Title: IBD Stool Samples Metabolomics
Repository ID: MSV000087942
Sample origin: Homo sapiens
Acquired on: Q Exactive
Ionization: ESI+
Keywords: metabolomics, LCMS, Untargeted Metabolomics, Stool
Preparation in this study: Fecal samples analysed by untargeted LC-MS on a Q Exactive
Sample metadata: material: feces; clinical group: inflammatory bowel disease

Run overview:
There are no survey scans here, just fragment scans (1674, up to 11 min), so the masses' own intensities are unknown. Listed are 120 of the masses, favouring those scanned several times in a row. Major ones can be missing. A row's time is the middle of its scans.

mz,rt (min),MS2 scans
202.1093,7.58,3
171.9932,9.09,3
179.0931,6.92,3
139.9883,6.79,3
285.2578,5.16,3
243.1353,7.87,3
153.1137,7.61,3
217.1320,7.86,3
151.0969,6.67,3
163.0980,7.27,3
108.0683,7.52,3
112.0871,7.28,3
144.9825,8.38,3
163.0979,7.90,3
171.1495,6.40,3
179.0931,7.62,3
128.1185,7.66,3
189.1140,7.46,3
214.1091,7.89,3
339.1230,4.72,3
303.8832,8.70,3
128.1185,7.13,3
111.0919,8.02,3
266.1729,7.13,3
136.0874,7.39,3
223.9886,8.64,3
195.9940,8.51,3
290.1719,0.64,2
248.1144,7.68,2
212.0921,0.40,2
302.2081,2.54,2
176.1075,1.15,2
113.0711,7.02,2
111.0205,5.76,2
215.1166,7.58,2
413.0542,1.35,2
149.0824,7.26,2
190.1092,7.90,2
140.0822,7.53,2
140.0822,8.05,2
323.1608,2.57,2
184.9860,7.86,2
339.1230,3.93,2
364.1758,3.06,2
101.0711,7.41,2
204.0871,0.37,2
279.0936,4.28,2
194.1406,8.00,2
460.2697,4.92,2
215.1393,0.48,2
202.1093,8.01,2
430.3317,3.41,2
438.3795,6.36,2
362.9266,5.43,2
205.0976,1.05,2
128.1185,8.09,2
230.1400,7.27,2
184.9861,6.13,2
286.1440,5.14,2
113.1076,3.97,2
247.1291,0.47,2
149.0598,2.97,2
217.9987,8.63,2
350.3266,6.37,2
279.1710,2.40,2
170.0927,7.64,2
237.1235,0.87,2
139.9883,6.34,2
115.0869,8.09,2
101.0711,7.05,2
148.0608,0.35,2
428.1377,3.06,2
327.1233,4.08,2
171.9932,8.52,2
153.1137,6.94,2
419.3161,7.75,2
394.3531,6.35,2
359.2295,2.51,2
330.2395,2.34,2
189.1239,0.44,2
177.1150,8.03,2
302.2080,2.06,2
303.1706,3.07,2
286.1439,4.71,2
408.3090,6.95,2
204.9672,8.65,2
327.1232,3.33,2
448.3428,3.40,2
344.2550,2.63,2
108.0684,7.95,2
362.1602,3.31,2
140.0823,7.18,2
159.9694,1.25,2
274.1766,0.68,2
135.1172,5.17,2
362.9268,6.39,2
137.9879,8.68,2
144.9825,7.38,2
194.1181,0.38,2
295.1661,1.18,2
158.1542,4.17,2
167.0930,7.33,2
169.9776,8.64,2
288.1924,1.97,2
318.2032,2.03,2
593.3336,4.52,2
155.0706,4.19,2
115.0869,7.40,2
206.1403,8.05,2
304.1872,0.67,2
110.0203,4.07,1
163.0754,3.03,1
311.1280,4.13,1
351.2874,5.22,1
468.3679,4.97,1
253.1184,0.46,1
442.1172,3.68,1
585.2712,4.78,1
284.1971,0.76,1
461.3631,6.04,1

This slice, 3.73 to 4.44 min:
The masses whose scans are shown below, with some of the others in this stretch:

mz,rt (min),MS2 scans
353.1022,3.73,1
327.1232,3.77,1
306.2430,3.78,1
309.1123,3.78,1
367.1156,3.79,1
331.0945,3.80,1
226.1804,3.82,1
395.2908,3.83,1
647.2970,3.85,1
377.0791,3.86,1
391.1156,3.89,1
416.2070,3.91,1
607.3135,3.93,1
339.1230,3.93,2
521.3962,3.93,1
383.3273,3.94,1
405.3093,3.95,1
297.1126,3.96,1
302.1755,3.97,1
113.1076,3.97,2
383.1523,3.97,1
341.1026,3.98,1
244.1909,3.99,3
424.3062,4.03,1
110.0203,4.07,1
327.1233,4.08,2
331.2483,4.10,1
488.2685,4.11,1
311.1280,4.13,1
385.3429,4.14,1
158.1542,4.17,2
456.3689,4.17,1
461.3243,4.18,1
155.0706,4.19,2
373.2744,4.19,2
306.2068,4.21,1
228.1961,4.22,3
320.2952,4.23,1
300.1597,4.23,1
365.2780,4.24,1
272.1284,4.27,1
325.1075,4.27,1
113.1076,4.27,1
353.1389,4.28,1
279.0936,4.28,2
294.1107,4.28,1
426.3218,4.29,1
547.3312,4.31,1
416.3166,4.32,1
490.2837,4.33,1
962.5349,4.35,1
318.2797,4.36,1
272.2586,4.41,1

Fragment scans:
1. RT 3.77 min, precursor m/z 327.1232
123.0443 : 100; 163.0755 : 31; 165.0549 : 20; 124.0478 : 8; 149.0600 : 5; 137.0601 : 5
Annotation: The ion is C19H19O5+. Estimated probability 1.00.
Peak formulas, by exact mass:
  m/z 165.0549 C9H9O3+
  m/z 163.0755 C10H11O2+
  m/z 149.0600 C9H9O2+
  m/z 137.0601 C8H9O2+
  m/z 123.0443 C7H7O2+

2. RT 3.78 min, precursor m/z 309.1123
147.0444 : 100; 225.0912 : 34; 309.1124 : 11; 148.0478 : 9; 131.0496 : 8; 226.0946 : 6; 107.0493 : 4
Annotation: Bisdemethoxycurcumin, C19H16O4, [M+H]+, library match (level 2). SMILES O=C(C=Cc1ccc(O)cc1)CC(=O)C=Cc1ccc(O)cc1 Alternative with the same formula: 5-hydroxy-1,7-bis(4-hydroxyphenyl)hepta-1,4,6-trien-3-one (O=C(C=Cc1ccc(O)cc1)C=C(O)C=Cc1ccc(O)cc1).
Peak formulas, by exact mass:
  m/z 309.1124 precursor
  m/z 225.0912 C15H13O2+
  m/z 147.0444 C9H7O2+
  m/z 131.0496 C9H7O+
  m/z 107.0493 C7H7O+

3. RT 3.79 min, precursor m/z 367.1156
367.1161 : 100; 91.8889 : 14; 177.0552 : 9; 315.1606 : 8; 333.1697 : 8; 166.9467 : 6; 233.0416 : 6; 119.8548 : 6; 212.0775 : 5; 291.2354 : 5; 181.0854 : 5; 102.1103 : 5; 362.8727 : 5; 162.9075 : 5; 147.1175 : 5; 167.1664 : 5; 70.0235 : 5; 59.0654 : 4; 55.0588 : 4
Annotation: Best ion formula, uncertain: C19H20NaO6+. Another ion of the same compound would help confirm this.

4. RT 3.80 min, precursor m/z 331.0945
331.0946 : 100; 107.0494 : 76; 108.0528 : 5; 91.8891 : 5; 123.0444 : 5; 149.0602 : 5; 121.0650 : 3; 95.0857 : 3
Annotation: Appears at about the same time as scan 2, and the two masses fit one molecule, C19H16O4, as [M+H]+ there and [M+Na]+ here. Likely Bisdemethoxycurcumin, O=C(C=Cc1ccc(O)cc1)CC(=O)C=Cc1ccc(O)cc1 (C19H16O4, [M+Na]+). Estimated probability 0.86. Class: Diarylheptanoids. Another ion of the same compound would help confirm this.
Peak formulas, by exact mass:
  m/z 331.0946 precursor
  m/z 149.0602 C9H9O2+
  m/z 123.0444 C7H7O2+
  m/z 121.0650 C8H9O+
  m/z 107.0494 C7H7O+
  m/z 95.0857 C7H11+

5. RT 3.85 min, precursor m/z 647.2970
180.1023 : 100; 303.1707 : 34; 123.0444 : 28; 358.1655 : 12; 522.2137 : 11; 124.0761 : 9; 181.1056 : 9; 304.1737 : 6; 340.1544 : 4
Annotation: By mass alone: 124.0761 C7H10NO+, 123.0444 C7H7O2+.

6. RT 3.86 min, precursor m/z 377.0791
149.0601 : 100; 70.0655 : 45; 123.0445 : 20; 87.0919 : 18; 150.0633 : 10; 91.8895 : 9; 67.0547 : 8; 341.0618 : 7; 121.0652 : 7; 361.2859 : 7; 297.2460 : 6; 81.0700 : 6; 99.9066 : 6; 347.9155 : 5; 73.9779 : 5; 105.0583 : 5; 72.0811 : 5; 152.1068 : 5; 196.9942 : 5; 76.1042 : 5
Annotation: By mass alone: 152.1068 C9H14NO+, 123.0445 C7H7O2+, 121.0652 C8H9O+, 87.0919 C4H11N2+, 81.0700 C6H9+, 72.0811 C4H10N+, 70.0655 C4H8N+, 67.0547 C5H7+.

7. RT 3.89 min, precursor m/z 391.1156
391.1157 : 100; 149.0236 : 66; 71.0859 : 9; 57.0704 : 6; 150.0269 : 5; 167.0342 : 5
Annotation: Ion C21H20NaO6+, likely [M+Na]+ of C21H20O6; structure open. Estimated probability 0.91.
Chance of each structure for C21H20O6 [M+Na]+:
  curcumin, COc1cc(C=CC(=O)CC(=O)C=Cc2ccc(O)c(OC)c2)ccc1O (0.18)
  other (0.82)
Peak formulas, by exact mass:
  m/z 391.1157 precursor
  m/z 167.0342 C8H7O4+
  m/z 149.0236 C8H5O3+
  m/z 71.0859 C5H11+
  m/z 57.0704 C4H9+

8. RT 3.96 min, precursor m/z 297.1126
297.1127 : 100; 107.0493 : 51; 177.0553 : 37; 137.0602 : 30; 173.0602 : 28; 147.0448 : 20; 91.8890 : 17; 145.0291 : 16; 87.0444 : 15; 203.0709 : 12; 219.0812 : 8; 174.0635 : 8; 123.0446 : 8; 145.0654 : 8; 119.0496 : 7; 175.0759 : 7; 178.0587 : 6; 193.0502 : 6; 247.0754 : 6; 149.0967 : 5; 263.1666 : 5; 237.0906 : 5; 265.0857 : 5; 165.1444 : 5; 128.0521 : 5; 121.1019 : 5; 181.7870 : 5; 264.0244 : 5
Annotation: Ion C18H17O4+, likely [M+H]+ of C18H16O4; structure open. Estimated probability 0.99.
Chance of each structure for C18H16O4 [M+H]+:
  COc1cc(C=CC(=O)C=Cc2ccc(O)cc2)ccc1O (0.45)
  COc1cc(C=CC2CC(=O)c3ccccc3O2)ccc1O (0.15)
  COc1cc(C=CC(=O)C=Cc2cccc(O)c2)ccc1O (0.05)
  other (0.35)
Peak formulas, by exact mass:
  m/z 297.1127 precursor
  m/z 265.0857 C17H13O3+
  m/z 247.0754 C17H11O2+
  m/z 237.0906 C16H13O2+
  m/z 219.0812 C16H11O+
  m/z 203.0709 C12H11O3+
  m/z 193.0502 C10H9O4+
  m/z 177.0553 C10H9O3+
  m/z 175.0759 C11H11O2+
  m/z 173.0602 C11H9O2+
  m/z 149.0967 C10H13O+
  m/z 147.0448 C9H7O2+
  m/z 145.0654 C10H9O+
  m/z 145.0291 C9H5O2+
  m/z 137.0602 C8H9O2+
  m/z 123.0446 C7H7O2+
  m/z 119.0496 C8H7O+
  m/z 107.0493 C7H7O+
  m/z 87.0444 C4H7O2+

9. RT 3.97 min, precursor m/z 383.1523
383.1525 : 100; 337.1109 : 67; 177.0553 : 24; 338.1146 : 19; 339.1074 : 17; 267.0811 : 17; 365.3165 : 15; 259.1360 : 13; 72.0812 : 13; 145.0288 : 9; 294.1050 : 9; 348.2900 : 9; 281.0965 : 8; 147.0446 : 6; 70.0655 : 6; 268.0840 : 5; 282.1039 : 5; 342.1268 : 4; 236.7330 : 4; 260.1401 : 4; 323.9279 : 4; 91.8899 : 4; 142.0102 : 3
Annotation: Ion C22H24ClN2O2+, likely [M+H]+ of C22H23ClN2O2; structure open. Estimated probability 0.97. Class: Benzazepines.
Peak formulas, by exact mass:
  m/z 383.1525 precursor
  m/z 342.1268 C20H21ClNO2+
  m/z 337.1109 C20H18ClN2O+
  m/z 294.1050 C19H17ClN+
  m/z 281.0965 C18H16ClN+•
  m/z 267.0811 C17H14ClN+•
  m/z 259.1360 C19H17N+•
  m/z 147.0446 C9H7O2+
  m/z 145.0288 C9H5O2+
  m/z 72.0812 C4H10N+
  m/z 70.0655 C4H8N+

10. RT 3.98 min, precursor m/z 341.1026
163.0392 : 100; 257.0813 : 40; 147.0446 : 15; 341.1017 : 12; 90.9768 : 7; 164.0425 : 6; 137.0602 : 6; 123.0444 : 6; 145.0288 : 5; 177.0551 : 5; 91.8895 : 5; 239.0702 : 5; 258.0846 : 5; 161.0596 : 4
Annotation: Ion C19H17O6+, likely [M+H]+ of C19H16O6; structure open. Estimated probability 0.96.
Chance of each structure for C19H16O6 [M+H]+:
  tetrahydroxycurcumin, O=C(C=Cc1ccc(O)c(O)c1)CC(=O)C=Cc1ccc(O)c(O)c1 (0.49)
  O=C(C=Cc1cc(O)ccc1O)CC(=O)C=Cc1cccc(O)c1O (0.05)
  O=C(C=Cc1ccc(O)c(O)c1)CC(=O)C=Cc1cc(O)ccc1O (0.04)
  other (0.42)
Peak formulas, by exact mass:
  m/z 341.1017 precursor
  m/z 257.0813 C15H13O4+
  m/z 239.0702 C15H11O3+
  m/z 177.0551 C10H9O3+
  m/z 163.0392 C9H7O3+
  m/z 161.0596 C10H9O2+
  m/z 147.0446 C9H7O2+
  m/z 145.0288 C9H5O2+
  m/z 137.0602 C8H9O2+
  m/z 123.0444 C7H7O2+

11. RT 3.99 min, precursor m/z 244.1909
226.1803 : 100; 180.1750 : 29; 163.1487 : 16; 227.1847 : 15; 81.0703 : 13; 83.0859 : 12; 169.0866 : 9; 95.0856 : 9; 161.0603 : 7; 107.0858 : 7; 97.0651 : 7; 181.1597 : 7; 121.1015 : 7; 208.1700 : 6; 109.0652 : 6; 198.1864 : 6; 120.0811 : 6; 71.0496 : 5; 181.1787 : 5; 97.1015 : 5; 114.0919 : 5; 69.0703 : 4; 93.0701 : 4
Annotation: Ion C13H26NO3+, likely [M+H]+ of C13H25NO3; structure open. Estimated probability 0.95. Class: Fatty Acyls.
Chance of each structure for C13H25NO3 [M+H]+:
  13-amino-13-oxotridecanoic acid, NC(=O)CCCCCCCCCCCC(=O)O (in silico) (0.21)
  other (0.79)
Peak formulas, by exact mass:
  m/z 226.1803 C13H24NO2+
  m/z 208.1700 C13H22NO+
  m/z 198.1864 C12H24NO+
  m/z 181.1597 C12H21O+
  m/z 180.1750 C12H22N+
  m/z 163.1487 C12H19+
  m/z 121.1015 C9H13+
  m/z 120.0811 C8H10N+
  m/z 114.0919 C6H12NO+
  m/z 109.0652 C7H9O+
  m/z 107.0858 C8H11+
  m/z 97.1015 C7H13+
  m/z 97.0651 C6H9O+
  m/z 95.0856 C7H11+
  m/z 93.0701 C7H9+
  m/z 83.0859 C6H11+
  m/z 81.0703 C6H9+
  m/z 71.0496 C4H7O+
  m/z 69.0703 C5H9+

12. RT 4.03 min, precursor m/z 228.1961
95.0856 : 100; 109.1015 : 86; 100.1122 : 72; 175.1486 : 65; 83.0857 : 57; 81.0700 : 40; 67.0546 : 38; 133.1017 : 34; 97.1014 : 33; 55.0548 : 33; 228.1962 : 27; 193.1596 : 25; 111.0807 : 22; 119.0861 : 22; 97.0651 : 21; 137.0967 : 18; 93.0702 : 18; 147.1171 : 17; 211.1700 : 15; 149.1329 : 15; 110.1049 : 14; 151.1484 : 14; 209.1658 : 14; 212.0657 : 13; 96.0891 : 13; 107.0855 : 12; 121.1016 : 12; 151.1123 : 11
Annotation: The ion is C13H26NO2+. Estimated probability 1.00.
Peak formulas, by exact mass:
  m/z 228.1962 precursor
  m/z 211.1700 C13H23O2+
  m/z 193.1596 C13H21O+
  m/z 175.1486 C13H19+
  m/z 151.1484 C11H19+
  m/z 151.1123 C10H15O+
  m/z 149.1329 C11H17+
  m/z 147.1171 C11H15+
  m/z 133.1017 C10H13+
  m/z 121.1016 C9H13+
  m/z 119.0861 C9H11+
  m/z 111.0807 C7H11O+
  m/z 109.1015 C8H13+
  m/z 107.0855 C8H11+
  m/z 100.1122 C6H14N+
  m/z 97.1014 C7H13+
  m/z 97.0651 C6H9O+
  m/z 95.0856 C7H11+
  m/z 93.0702 C7H9+
  m/z 83.0857 C6H11+
  m/z 81.0700 C6H9+
  m/z 67.0546 C5H7+
  m/z 55.0548 C4H7+

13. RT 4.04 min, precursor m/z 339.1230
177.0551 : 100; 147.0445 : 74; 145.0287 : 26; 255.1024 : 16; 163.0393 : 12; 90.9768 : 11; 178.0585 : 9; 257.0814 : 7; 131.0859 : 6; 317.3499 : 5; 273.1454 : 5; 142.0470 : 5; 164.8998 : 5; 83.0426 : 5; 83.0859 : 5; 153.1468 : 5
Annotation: The ion is C20H19O5+. Estimated probability 1.00.
Peak formulas, by exact mass:
  m/z 257.0814 C15H13O4+
  m/z 255.1024 C16H15O3+
  m/z 177.0551 C10H9O3+
  m/z 163.0393 C9H7O3+
  m/z 147.0445 C9H7O2+
  m/z 145.0287 C9H5O2+
  m/z 131.0859 C10H11+
  m/z 83.0859 C6H11+

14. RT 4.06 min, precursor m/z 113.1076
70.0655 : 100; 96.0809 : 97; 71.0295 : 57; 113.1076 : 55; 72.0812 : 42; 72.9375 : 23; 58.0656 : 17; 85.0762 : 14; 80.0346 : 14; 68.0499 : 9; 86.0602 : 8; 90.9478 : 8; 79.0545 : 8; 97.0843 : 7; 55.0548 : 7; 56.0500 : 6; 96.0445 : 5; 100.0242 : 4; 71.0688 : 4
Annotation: The ion is C6H13N2+. Estimated probability 1.00.
Peak formulas, by exact mass:
  m/z 113.1076 precursor
  m/z 96.0809 C6H10N+
  m/z 85.0762 C4H9N2+
  m/z 72.0812 C4H10N+
  m/z 70.0655 C4H8N+
  m/z 68.0499 C4H6N+
  m/z 58.0656 C3H8N+
  m/z 56.0500 C3H6N+
  m/z 55.0548 C4H7+

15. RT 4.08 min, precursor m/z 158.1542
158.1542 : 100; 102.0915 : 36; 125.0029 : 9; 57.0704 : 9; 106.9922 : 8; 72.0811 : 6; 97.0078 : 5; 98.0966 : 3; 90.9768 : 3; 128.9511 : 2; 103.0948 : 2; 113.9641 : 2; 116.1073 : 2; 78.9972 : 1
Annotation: The ion is C9H20NO+. Estimated probability 1.00.
Peak formulas, by exact mass:
  m/z 158.1542 precursor
  m/z 116.1073 C6H14NO+
  m/z 102.0915 C5H12NO+
  m/z 98.0966 C6H12N+
  m/z 72.0811 C4H10N+
  m/z 57.0704 C4H9+

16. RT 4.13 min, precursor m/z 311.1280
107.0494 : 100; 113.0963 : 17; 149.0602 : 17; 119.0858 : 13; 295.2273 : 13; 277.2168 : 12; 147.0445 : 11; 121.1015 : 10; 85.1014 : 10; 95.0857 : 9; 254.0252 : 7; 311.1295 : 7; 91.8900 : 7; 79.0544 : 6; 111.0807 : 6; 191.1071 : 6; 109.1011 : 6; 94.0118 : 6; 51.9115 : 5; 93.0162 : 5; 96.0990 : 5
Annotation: Best ion formula, uncertain: C19H19O4+. Estimated probability 0.74.
Peak formulas, by exact mass:
  m/z 311.1295 precursor
  m/z 191.1071 C12H15O2+
  m/z 149.0602 C9H9O2+
  m/z 147.0445 C9H7O2+
  m/z 121.1015 C9H13+
  m/z 119.0858 C9H11+
  m/z 113.0963 C7H13O+
  m/z 111.0807 C7H11O+
  m/z 109.1011 C8H13+
  m/z 107.0494 C7H7O+
  m/z 95.0857 C7H11+
  m/z 79.0544 C6H7+

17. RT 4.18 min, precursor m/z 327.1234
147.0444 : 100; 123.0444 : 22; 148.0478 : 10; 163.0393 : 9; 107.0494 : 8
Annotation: The ion is C19H19O5+. Estimated probability 1.00. Class: Diarylheptanoids.
Peak formulas, by exact mass:
  m/z 163.0393 C9H7O3+
  m/z 147.0444 C9H7O2+
  m/z 123.0444 C7H7O2+
  m/z 107.0494 C7H7O+

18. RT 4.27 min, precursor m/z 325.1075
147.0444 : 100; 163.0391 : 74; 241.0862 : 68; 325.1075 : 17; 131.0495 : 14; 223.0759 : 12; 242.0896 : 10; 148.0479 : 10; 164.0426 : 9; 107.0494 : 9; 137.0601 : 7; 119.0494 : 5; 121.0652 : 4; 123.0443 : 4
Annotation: Tentatively O=C(C=Cc1ccc(O)cc1)CC(=O)C=Cc1ccc(O)c(O)c1 or a related isomer (C19H16O5, [M+H]+). Estimated probability 0.52.
Chance of each structure for C19H16O5 [M+H]+:
  O=C(C=Cc1ccc(O)cc1)CC(=O)C=Cc1ccc(O)c(O)c1 (0.43)
  O=C(C=Cc1ccccc1O)C=C(O)C=Cc1ccc(O)c(O)c1 (0.06)
  O=C(C=Cc1ccc(O)cc1)CC(=O)C=Cc1c(O)cccc1O (0.04)
  other (0.47)
Peak formulas, by exact mass:
  m/z 325.1075 precursor
  m/z 241.0862 C15H13O3+
  m/z 223.0759 C15H11O2+
  m/z 163.0391 C9H7O3+
  m/z 147.0444 C9H7O2+
  m/z 137.0601 C8H9O2+
  m/z 131.0495 C9H7O+
  m/z 123.0443 C7H7O2+
  m/z 121.0652 C8H9O+
  m/z 119.0494 C8H7O+
  m/z 107.0494 C7H7O+

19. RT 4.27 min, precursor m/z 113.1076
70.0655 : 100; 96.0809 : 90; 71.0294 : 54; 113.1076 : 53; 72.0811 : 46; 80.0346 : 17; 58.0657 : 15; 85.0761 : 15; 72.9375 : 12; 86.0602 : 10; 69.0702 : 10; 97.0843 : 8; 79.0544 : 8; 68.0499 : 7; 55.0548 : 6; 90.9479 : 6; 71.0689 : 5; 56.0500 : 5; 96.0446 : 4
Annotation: The ion is C6H13N2+. Estimated probability 1.00.
Peak formulas, by exact mass:
  m/z 113.1076 precursor
  m/z 96.0809 C6H10N+
  m/z 85.0761 C4H9N2+
  m/z 72.0811 C4H10N+
  m/z 70.0655 C4H8N+
  m/z 69.0702 C5H9+
  m/z 68.0499 C4H6N+
  m/z 58.0657 C3H8N+
  m/z 56.0500 C3H6N+
  m/z 55.0548 C4H7+

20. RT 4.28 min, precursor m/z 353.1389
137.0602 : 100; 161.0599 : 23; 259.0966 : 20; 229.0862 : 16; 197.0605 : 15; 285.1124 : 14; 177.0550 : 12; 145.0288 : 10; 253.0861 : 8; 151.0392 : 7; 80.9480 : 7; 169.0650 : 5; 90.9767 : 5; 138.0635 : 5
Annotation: Tentatively 1,7-bis(4-hydroxy-3-methoxyphenyl)-1,4,6-heptatrien-3-one, COc1cc(C=CC=CC(=O)C=Cc2ccc(O)c(OC)c2)ccc1O or a related isomer (C21H20O5, [M+H]+). Estimated probability 0.51.
Chance of each structure for C21H20O5 [M+H]+:
  1,7-bis(4-hydroxy-3-methoxyphenyl)-1,4,6-heptatrien-3-one, COc1cc(C=CC=CC(=O)C=Cc2ccc(O)c(OC)c2)ccc1O (0.37)
  COc1cc(C=CC(O)=CC(=O)C=Cc2ccc(O)c(C)c2)ccc1O (0.04)
  7,7-bis(4-hydroxy-3-methoxyphenyl)hepta-1,4,6-trien-3-one, C=CC(=O)C=CC=C(c1ccc(O)c(OC)c1)c1ccc(O)c(OC)c1 (0.04)
  other (0.55)
Peak formulas, by exact mass:
  m/z 285.1124 C17H17O4+
  m/z 259.0966 C15H15O4+
  m/z 253.0861 C16H13O3+
  m/z 229.0862 C14H13O3+
  m/z 197.0605 C13H9O2+
  m/z 177.0550 C10H9O3+
  m/z 169.0650 C12H9O+
  m/z 161.0599 C10H9O2+
  m/z 151.0392 C8H7O3+
  m/z 145.0288 C9H5O2+
  m/z 137.0602 C8H9O2+

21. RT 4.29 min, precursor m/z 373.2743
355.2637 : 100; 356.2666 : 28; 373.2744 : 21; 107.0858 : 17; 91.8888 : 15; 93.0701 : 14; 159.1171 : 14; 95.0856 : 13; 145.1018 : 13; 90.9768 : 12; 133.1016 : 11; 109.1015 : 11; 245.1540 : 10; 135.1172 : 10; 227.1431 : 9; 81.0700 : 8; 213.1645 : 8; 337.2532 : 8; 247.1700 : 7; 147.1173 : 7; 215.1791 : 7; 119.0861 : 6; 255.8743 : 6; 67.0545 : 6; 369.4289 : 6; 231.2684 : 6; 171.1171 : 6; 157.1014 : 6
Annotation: The ion is C24H37O3+. Estimated probability 1.00. Class: Steroids and steroid derivatives.
Peak formulas, by exact mass:
  m/z 373.2744 precursor
  m/z 355.2637 C24H35O2+
  m/z 337.2532 C24H33O+
  m/z 247.1700 C16H23O2+
  m/z 245.1540 C16H21O2+
  m/z 227.1431 C16H19O+
  m/z 215.1791 C16H23+
  m/z 213.1645 C16H21+
  m/z 171.1171 C13H15+
  m/z 159.1171 C12H15+
  m/z 157.1014 C12H13+
  m/z 147.1173 C11H15+
  m/z 145.1018 C11H13+
  m/z 135.1172 C10H15+
  m/z 133.1016 C10H13+
  m/z 119.0861 C9H11+
  m/z 109.1015 C8H13+
  m/z 107.0858 C8H11+
  m/z 95.0856 C7H11+
  m/z 93.0701 C7H9+
  m/z 81.0700 C6H9+
  m/z 67.0545 C5H7+

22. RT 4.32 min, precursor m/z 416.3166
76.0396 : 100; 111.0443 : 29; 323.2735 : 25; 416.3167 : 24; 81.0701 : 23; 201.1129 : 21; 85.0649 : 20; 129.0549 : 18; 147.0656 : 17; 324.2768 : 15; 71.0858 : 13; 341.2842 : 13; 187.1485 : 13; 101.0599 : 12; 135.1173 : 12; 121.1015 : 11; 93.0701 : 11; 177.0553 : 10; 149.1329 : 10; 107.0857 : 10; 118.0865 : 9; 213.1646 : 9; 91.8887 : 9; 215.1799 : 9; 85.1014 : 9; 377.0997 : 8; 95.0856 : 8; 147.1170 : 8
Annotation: [M+H-H2O]+ of C26H43NO4; probably Glycolithocholic acid, CC(CCC(=O)NCC(=O)O)C1CCC2C3CCC4CC(O)CCC4(C)C3CCC12C or a near isomer. Estimated probability 0.84.
Chance of each structure:
  Glycolithocholic acid, CC(CCC(=O)NCC(=O)O)C1CCC2C3CCC4CC(O)CCC4(C)C3CCC12C as [M+H-H2O]+ (0.47)
  CC(CCC(=O)NCC(=O)O)C1CCC2C3CCC4CC=CCC4(C)C3CCC12C as [M+H]+ (in silico) (0.03)
  other (0.50)
Peak formulas, by exact mass:
  m/z 416.3167 precursor
  m/z 341.2842 C24H37O+
  m/z 323.2735 C24H35+
  m/z 215.1799 C16H23+
  m/z 213.1646 C16H21+
  m/z 187.1485 C14H19+
  m/z 177.0553 C10H9O3+
  m/z 149.1329 C11H17+
  m/z 147.1170 C11H15+
  m/z 135.1173 C10H15+
  m/z 129.0549 C6H9O3+
  m/z 121.1015 C9H13+
  m/z 118.0865 C5H12NO2+
  m/z 111.0443 C6H7O2+
  m/z 107.0857 C8H11+
  m/z 101.0599 C5H9O2+
  m/z 95.0856 C7H11+
  m/z 93.0701 C7H9+
  m/z 85.1014 C6H13+
  m/z 85.0649 C5H9O+
  m/z 81.0701 C6H9+
  m/z 76.0396 C2H6NO2+
  m/z 71.0858 C5H11+

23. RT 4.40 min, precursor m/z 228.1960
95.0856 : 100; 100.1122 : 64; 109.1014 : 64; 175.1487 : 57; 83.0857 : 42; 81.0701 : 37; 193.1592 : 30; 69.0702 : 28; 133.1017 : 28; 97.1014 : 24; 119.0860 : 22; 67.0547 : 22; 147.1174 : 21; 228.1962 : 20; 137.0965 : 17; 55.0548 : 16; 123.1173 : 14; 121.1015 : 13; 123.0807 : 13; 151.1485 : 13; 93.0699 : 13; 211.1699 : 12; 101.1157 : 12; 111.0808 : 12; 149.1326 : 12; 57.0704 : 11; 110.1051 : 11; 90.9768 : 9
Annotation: The ion is C13H26NO2+. Estimated probability 1.00.
Peak formulas, by exact mass:
  m/z 228.1962 precursor
  m/z 211.1699 C13H23O2+
  m/z 193.1592 C13H21O+
  m/z 175.1487 C13H19+
  m/z 151.1485 C11H19+
  m/z 149.1326 C11H17+
  m/z 147.1174 C11H15+
  m/z 133.1017 C10H13+
  m/z 123.1173 C9H15+
  m/z 123.0807 C8H11O+
  m/z 121.1015 C9H13+
  m/z 119.0860 C9H11+
  m/z 111.0808 C7H11O+
  m/z 109.1014 C8H13+
  m/z 100.1122 C6H14N+
  m/z 97.1014 C7H13+
  m/z 95.0856 C7H11+
  m/z 93.0699 C7H9+
  m/z 83.0857 C6H11+
  m/z 81.0701 C6H9+
  m/z 69.0702 C5H9+
  m/z 67.0547 C5H7+
  m/z 57.0704 C4H9+
  m/z 55.0548 C4H7+

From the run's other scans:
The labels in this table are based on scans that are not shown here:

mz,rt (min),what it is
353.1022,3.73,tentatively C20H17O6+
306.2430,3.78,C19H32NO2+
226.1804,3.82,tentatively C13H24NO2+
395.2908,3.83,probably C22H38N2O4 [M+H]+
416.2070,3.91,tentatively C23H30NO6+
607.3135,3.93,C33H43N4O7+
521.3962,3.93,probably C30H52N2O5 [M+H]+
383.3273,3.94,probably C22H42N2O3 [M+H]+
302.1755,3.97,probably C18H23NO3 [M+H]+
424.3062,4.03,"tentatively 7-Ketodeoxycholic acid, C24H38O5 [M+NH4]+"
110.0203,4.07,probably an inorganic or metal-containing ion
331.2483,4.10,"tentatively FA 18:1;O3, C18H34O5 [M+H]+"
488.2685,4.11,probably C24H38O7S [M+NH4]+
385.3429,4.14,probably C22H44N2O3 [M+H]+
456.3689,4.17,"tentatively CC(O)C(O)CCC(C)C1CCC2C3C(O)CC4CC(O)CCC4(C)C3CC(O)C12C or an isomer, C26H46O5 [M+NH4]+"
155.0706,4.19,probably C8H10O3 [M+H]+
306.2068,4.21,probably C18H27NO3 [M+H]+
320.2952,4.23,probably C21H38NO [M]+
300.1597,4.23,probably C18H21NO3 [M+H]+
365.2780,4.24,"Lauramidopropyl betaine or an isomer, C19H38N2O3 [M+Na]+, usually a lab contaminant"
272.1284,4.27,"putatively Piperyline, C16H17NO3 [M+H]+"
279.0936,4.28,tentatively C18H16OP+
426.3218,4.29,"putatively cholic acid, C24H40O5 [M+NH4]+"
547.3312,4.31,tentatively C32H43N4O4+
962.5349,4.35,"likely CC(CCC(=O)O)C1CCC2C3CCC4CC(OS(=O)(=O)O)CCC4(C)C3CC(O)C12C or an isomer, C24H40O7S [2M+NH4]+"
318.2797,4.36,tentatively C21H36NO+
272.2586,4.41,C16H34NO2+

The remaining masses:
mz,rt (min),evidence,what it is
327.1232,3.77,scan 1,C19H19O5+
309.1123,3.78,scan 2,"putatively Bisdemethoxycurcumin or an isomer, C19H16O4 [M+H]+"
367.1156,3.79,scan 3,tentatively C19H20NaO6+
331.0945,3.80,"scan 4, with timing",probably [M+Na]+ of the molecule that gives 309.1123 (putatively Bisdemethoxycurcumin or an isomer)
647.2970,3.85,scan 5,not assigned
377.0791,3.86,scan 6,not assigned
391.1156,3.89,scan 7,probably C21H20O6 [M+Na]+
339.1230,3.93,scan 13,C20H19O5+
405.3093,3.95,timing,probably [M+Na]+ of the molecule that gives 383.3273 (C22H42N2O3)
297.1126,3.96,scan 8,probably C18H16O4 [M+H]+
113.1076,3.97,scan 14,C6H13N2+
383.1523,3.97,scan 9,probably C22H23ClN2O2 [M+H]+
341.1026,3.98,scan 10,probably C19H16O6 [M+H]+
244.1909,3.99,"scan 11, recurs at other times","probably C13H25NO3 [M+H]+ (perhaps background, or a peak's tail)"
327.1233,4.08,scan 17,C19H19O5+
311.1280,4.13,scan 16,tentatively C19H19O4+
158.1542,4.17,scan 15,C9H20NO+
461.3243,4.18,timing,probably [M+Na]+ of the molecule that gives 456.3689 (C26H46O5)
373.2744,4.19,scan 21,C24H37O3+
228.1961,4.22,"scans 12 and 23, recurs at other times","C13H26NO2+ (perhaps background, or a peak's tail)"
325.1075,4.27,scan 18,"tentatively O=C(C=Cc1ccc(O)cc1)CC(=O)C=Cc1ccc(O)c(O)c1 or an isomer, C19H16O5 [M+H]+"
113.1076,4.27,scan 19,C6H13N2+
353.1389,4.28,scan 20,"tentatively 1,7-bis(4-hydroxy-3-methoxyphenyl)-1,4,6-heptatrien-3-one or an isomer, C21H20O5 [M+H]+"
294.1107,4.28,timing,probably [M+Na]+ of the molecule that gives 272.1284 (putatively Piperyline)
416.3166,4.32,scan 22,"likely Glycolithocholic acid or an isomer, C26H43NO4 [M+H-H2O]+"
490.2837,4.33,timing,probably [M+NH4]+ of the molecule that gives 962.5349 (C24H40O7S)

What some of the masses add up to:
- At 3.78 min, 2 masses probably come from one molecule, putatively Bisdemethoxycurcumin or an isomer (C19H16O4): 309.1123 [M+H]+ and 331.0945 [M+Na]+.
- At 3.94 min, 2 masses probably come from one molecule, C22H42N2O3: 383.3273 [M+H]+ and 405.3093 [M+Na]+.
- At 4.17 min, 2 masses probably come from one molecule, tentatively CC(O)C(O)CCC(C)C1CCC2C3C(O)CC4CC(O)CCC4(C)C3CC(O)C12C or an isomer (C26H46O5): 456.3689 [M+NH4]+ and 461.3243 [M+Na]+.
- At 4.27 min, 2 masses probably come from one molecule, putatively Piperyline (C16H17NO3): 272.1284 [M+H]+ and 294.1107 [M+Na]+.
- At 4.35 min, 2 masses probably come from one molecule, likely CC(CCC(=O)O)C1CCC2C3CCC4CC(OS(=O)(=O)O)CCC4(C)C3CC(O)C12C or an isomer (C24H40O7S): 962.5349 [2M+NH4]+ and 490.2837 [M+NH4]+.